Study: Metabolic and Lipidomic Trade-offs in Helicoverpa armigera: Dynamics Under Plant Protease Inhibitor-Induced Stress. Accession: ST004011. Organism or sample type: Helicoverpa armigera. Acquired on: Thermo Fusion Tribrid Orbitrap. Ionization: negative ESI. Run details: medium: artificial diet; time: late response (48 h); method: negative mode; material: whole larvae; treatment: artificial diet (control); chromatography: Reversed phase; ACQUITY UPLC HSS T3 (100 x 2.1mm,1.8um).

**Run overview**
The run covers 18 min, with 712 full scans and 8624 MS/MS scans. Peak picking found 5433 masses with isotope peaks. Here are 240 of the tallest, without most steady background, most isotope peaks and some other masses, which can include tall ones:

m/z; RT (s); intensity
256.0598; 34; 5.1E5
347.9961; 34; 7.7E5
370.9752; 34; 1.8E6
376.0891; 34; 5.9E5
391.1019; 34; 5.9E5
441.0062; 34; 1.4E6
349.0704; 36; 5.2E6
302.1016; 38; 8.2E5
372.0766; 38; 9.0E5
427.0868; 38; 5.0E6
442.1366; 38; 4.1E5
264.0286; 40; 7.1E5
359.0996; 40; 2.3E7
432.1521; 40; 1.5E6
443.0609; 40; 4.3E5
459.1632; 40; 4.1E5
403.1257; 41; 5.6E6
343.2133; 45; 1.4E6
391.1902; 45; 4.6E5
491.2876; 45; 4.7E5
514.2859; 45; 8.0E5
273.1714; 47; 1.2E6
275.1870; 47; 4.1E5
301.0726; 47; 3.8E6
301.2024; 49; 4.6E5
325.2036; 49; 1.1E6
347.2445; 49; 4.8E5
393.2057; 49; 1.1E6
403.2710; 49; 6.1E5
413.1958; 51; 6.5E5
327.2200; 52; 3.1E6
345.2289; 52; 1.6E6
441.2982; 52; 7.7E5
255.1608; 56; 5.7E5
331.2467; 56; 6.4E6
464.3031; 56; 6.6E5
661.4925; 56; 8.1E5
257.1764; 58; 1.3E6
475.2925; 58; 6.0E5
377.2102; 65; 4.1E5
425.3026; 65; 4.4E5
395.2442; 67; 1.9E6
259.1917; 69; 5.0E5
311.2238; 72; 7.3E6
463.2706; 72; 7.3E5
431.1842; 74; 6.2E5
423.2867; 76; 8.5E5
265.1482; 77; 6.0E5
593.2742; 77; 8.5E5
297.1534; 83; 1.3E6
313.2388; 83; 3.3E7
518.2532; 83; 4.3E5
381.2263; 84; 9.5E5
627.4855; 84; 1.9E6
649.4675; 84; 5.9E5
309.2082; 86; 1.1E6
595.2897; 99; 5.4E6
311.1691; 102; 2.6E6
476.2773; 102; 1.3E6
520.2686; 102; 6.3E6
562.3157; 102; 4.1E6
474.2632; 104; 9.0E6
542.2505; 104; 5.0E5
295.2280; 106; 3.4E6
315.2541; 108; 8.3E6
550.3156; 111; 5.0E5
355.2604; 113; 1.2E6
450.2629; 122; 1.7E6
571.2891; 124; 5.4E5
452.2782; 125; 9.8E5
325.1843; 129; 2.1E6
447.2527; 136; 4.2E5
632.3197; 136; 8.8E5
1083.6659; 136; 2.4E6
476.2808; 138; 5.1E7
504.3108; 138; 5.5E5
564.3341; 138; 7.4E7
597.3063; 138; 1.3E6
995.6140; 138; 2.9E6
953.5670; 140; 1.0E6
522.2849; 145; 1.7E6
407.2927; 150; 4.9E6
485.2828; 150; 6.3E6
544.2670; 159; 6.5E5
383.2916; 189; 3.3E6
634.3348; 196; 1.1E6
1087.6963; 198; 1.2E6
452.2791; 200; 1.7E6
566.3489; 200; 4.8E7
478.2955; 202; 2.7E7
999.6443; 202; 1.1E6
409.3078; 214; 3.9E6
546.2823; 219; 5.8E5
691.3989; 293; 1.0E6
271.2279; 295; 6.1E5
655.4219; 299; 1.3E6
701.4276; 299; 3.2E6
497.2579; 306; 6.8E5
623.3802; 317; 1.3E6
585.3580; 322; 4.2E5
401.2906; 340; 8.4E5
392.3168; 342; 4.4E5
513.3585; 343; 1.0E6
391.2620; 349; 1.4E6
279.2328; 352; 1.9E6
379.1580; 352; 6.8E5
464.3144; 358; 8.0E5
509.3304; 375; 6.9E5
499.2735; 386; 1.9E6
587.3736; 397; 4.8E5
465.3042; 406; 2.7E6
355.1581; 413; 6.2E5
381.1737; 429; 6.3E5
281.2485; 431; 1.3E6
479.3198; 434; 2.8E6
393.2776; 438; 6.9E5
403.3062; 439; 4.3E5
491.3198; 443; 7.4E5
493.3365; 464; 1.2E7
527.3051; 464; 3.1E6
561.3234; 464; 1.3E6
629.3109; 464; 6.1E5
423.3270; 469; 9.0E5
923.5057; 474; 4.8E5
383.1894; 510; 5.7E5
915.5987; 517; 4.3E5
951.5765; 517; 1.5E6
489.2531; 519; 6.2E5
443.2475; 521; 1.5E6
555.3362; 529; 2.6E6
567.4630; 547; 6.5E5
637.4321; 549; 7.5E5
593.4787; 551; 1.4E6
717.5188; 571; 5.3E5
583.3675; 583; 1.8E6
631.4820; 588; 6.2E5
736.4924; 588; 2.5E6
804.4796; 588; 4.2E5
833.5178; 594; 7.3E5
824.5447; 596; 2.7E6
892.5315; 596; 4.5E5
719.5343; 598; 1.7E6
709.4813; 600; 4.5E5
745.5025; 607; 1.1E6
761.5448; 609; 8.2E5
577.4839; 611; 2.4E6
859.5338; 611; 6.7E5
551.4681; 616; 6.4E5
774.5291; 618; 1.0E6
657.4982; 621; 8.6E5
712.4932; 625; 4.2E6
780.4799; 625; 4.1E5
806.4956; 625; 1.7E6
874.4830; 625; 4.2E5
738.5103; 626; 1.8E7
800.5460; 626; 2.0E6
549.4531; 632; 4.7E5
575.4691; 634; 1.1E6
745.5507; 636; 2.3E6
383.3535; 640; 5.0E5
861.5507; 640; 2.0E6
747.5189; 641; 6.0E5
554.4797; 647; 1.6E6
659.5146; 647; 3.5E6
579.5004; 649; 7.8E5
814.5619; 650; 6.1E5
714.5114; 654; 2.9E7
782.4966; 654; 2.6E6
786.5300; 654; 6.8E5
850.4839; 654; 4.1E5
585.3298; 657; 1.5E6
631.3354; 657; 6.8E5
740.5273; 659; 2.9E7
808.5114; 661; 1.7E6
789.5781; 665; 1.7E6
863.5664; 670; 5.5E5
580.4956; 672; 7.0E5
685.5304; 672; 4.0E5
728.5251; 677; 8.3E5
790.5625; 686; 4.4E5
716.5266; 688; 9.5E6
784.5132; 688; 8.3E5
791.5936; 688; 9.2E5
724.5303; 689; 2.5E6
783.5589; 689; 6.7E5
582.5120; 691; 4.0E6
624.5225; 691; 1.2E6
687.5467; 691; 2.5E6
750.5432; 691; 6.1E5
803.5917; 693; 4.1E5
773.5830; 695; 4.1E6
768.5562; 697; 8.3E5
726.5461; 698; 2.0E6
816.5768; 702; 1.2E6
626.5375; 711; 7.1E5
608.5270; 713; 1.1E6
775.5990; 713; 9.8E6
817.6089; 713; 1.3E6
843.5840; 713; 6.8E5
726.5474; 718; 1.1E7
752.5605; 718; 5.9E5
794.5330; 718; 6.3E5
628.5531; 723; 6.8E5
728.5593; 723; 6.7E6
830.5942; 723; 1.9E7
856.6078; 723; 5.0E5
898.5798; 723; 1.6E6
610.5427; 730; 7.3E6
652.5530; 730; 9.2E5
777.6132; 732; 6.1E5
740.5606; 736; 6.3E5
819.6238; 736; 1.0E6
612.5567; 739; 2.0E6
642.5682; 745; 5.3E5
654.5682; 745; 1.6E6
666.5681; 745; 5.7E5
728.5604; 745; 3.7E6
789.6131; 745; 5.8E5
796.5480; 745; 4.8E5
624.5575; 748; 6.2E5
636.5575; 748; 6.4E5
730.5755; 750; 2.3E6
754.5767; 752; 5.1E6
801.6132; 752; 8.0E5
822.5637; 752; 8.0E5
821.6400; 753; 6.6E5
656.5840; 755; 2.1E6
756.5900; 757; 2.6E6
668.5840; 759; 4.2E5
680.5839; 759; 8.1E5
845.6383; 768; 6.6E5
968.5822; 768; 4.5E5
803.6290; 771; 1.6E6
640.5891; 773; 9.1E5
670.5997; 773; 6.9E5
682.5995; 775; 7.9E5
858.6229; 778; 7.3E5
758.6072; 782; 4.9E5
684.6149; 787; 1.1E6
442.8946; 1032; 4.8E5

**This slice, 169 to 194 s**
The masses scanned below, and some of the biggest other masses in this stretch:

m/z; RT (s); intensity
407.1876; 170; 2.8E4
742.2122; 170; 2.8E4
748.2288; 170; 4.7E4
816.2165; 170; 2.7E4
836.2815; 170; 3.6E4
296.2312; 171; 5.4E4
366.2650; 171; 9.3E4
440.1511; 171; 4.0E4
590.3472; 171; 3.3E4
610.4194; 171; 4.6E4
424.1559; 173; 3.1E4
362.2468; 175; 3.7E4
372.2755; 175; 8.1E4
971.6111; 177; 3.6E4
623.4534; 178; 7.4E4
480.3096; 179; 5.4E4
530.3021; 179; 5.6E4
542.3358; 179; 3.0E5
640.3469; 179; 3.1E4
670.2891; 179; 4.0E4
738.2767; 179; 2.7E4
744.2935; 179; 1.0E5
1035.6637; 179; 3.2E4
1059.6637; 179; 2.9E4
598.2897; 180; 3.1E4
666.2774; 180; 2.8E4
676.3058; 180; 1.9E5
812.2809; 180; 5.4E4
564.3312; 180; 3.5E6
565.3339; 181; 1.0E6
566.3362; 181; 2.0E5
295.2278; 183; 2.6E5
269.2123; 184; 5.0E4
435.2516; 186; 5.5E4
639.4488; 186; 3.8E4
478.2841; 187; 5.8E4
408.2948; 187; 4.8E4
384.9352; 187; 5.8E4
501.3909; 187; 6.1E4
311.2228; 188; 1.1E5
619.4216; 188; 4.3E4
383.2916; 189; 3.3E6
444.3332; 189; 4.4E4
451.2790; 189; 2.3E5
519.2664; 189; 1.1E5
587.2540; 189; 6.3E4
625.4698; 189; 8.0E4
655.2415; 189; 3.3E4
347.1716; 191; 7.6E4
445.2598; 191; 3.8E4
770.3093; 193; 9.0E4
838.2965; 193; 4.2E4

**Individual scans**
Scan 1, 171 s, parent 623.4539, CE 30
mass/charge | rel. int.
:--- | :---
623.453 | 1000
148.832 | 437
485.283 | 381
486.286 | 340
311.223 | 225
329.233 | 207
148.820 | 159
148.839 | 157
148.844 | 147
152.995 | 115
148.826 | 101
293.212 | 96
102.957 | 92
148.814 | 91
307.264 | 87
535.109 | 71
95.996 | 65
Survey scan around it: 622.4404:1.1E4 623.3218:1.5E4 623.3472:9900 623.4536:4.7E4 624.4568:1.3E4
Tentative composition C36H63O8-. Another ion of the same compound would help confirm this. Much of the strong signal is not assigned to this ion.

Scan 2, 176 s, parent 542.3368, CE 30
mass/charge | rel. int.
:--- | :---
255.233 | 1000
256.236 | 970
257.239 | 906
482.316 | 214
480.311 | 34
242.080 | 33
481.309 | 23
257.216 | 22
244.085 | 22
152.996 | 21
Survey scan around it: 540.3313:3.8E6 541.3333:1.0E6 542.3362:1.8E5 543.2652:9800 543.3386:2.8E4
Probably LPC 16:0, C24H50NO7P, as [M+HCOO]-. The selected precursor is its M+2 isotope peak. (p = 0.81)

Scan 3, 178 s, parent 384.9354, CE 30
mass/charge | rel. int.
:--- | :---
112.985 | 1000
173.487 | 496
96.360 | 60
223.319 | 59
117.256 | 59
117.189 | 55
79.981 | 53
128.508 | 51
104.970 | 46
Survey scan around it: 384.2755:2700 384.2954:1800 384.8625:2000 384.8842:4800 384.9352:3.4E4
Reads as inorganic or metal-containing ion. This scan alone may not settle the call. (p = 0.78)

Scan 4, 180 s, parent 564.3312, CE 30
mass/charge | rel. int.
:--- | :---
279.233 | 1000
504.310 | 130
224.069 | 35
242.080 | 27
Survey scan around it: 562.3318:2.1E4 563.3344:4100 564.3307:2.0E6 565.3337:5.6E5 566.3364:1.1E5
Ion C27H51NO9P-, likely [M+HCOO]- of C26H50NO7P; structure open. (p = 1.00).
Peak formulas, by exact mass: 279.233 = C18H31O2- | 504.310 = C25H47NO7P- loss of C2H4O2

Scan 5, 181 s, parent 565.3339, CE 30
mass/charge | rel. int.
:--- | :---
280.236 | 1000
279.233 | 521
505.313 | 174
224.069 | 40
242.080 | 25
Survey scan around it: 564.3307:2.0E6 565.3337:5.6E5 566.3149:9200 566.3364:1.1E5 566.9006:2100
Ion formula C27H51NO9P-; adduct and structure open. The selected precursor is its M+1 isotope peak.

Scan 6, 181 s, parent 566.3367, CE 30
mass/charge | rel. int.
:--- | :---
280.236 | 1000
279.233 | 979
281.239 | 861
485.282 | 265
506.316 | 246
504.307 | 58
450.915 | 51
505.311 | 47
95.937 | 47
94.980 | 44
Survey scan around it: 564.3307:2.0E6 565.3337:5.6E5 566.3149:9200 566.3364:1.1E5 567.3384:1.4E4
Ion formula C27H51NO9P-; adduct and structure open. (p = 0.98) Likely class: Glycerophospholipids. The selected precursor is its M+2 isotope peak.

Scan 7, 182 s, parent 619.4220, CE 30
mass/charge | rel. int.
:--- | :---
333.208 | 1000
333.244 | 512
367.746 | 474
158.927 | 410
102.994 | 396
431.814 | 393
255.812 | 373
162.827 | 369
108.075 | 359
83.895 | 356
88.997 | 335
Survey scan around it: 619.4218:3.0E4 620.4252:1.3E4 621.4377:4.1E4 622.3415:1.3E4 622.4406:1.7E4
Ion formula C36H59O8-; adduct and structure open. Much of the strong signal is not assigned to this ion.

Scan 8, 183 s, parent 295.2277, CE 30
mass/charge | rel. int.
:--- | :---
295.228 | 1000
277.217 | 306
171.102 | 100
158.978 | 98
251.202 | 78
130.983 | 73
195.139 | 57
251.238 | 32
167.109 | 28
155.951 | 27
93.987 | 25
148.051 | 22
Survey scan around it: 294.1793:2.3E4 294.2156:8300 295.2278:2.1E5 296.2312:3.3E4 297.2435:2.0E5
Ion formula C18H31O3-; adduct and structure open. (p = 0.99).
Peak formulas, by exact mass: 171.102 = C9H15O3- loss of C9H16 | 195.139 = C12H19O2- loss of C6H12O | 251.202 = C16H27O2- loss of C2H4O | 251.238 = C17H31O- loss of CO2 | 277.217 = C18H29O2- loss of H2O | 295.228 = C18H31O3- precursor

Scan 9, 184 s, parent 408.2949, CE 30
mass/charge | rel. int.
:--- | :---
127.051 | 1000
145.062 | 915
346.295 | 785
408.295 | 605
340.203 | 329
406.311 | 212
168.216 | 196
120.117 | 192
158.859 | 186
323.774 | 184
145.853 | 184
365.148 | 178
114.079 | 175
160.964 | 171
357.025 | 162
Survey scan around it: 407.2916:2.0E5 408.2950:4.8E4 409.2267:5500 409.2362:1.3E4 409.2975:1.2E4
Ion formula C23H39N2O4-; adduct and structure open. The selected precursor is its M+1 isotope peak.

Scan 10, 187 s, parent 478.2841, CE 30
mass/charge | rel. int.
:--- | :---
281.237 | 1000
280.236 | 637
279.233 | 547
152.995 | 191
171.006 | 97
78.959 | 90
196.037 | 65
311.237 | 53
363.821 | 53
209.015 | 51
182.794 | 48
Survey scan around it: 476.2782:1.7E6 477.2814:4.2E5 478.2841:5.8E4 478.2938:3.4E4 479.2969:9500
Tentatively the lipid LPE 18:2 (C23H44NO7P, [M-H]-). The selected precursor is its M+2 isotope peak. (p = 0.66)

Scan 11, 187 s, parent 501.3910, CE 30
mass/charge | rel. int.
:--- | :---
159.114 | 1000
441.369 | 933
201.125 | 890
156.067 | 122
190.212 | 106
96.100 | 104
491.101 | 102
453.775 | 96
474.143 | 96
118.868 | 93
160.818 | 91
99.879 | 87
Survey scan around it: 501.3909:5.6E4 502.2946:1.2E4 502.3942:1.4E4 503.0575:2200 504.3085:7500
Formula candidates: C27H53N2O6- 0.45. Mass differences fit C2H4O2 to 441.369.

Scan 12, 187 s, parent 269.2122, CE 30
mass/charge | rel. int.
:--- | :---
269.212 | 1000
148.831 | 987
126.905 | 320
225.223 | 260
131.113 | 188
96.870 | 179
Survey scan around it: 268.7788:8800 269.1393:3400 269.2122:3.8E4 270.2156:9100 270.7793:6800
Reads as inorganic or metal-containing ion. (p = 0.80)

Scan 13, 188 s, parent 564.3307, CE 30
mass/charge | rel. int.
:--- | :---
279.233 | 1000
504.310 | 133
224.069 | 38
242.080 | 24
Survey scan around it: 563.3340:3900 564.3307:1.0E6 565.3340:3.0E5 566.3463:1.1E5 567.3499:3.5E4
Ion C27H51NO9P-, likely [M+HCOO]- of C26H50NO7P; structure open. (p = 1.00).
Peak formulas, by exact mass: 279.233 = C18H31O2- | 504.310 = C25H47NO7P- loss of C2H4O2

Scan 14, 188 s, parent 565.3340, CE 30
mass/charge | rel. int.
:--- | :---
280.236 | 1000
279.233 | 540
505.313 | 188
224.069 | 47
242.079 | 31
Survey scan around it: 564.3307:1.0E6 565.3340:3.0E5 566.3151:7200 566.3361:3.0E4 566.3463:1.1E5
Ion formula C27H51NO9P-; adduct and structure open. The selected precursor is its M+1 isotope peak.

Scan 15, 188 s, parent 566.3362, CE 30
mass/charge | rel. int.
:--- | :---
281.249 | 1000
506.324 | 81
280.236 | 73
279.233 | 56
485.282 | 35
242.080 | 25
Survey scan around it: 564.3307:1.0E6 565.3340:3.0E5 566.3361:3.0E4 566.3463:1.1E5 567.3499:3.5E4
Unknown. The spectrum may be mixed.

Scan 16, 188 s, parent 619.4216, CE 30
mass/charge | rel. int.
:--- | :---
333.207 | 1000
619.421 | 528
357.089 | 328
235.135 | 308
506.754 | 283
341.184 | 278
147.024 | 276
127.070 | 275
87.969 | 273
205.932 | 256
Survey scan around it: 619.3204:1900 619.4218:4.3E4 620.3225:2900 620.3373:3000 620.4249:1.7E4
Tentative composition C36H59O8-.

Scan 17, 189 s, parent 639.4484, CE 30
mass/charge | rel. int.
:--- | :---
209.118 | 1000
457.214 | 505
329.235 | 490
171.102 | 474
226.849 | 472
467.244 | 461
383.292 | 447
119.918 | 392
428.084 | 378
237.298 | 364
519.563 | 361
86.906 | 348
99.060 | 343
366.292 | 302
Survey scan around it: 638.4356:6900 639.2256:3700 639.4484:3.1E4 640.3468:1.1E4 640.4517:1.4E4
Tentative composition C36H63O9-. Another ion of the same compound would help confirm this. Much of the strong signal is not assigned to this ion.

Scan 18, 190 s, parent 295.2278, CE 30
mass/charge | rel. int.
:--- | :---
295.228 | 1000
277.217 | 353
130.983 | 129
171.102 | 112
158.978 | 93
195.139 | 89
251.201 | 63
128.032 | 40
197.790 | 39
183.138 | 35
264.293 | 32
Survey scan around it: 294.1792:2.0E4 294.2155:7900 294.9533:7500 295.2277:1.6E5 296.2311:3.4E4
Ion formula C18H31O3-; adduct and structure open. (p = 0.98).
Peak formulas, by exact mass: 171.102 = C9H15O3- loss of C9H16 | 183.138 = C11H19O2- loss of C7H12O | 195.139 = C12H19O2- loss of C6H12O | 251.201 = C16H27O2- loss of C2H4O | 277.217 = C18H29O2- loss of H2O | 295.228 = C18H31O3- precursor

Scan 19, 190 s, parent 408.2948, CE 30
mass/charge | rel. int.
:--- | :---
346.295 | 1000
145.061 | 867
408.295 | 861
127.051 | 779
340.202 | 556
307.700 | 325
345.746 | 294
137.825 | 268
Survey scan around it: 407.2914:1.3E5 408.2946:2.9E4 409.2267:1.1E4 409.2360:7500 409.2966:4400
Ion formula C23H39N2O4-; adduct and structure open. The selected precursor is its M+1 isotope peak.

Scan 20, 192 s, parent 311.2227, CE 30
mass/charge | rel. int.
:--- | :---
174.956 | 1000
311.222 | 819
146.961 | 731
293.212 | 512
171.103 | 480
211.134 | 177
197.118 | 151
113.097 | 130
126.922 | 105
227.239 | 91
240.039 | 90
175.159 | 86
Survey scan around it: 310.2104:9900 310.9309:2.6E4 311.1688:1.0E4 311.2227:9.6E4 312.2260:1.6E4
Tentative composition C18H31O4-. Possibly formed in the source.

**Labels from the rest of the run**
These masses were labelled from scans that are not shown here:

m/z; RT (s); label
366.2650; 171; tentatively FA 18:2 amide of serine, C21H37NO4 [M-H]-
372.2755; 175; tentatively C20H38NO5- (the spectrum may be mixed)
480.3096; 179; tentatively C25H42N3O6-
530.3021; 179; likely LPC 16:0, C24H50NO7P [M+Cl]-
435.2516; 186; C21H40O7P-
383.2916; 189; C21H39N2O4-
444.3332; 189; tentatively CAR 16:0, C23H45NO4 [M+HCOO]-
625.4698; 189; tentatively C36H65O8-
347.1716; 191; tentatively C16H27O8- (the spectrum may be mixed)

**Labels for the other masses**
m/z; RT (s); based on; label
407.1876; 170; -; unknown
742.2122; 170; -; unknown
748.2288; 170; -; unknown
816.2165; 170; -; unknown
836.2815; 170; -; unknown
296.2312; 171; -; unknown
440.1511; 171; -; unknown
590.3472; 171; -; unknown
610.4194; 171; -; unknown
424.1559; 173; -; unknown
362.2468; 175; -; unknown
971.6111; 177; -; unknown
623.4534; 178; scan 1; tentatively C36H63O8- (the spectrum may be mixed)
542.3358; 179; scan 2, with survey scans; probably an isotope peak of 540.3312
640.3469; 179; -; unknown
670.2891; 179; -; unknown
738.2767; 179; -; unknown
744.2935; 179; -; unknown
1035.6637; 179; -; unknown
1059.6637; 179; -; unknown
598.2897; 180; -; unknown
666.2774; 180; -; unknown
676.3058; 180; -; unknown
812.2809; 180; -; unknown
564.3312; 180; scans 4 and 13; probably C26H50NO7P [M+HCOO]-
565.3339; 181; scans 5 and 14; perhaps an isotope peak of C27H51NO9P-
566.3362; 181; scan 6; perhaps an isotope peak of C27H51NO9P-
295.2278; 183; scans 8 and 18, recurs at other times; C18H31O3- (perhaps background, or a peak's tail)
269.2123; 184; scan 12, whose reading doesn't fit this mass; unknown
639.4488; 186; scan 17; tentatively C36H63O9- (the spectrum may be mixed)
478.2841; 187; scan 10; perhaps an isotope peak of C23H43NO7P-
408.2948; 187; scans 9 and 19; perhaps an isotope peak of C23H39N2O4-
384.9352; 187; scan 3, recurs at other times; probably an inorganic or metal-containing ion (perhaps background, or a peak's tail)
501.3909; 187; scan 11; unknown
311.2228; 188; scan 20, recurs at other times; tentatively C18H31O4- (perhaps background, or a peak's tail)
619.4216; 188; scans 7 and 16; probably C36H59O8- (the spectrum may be mixed)
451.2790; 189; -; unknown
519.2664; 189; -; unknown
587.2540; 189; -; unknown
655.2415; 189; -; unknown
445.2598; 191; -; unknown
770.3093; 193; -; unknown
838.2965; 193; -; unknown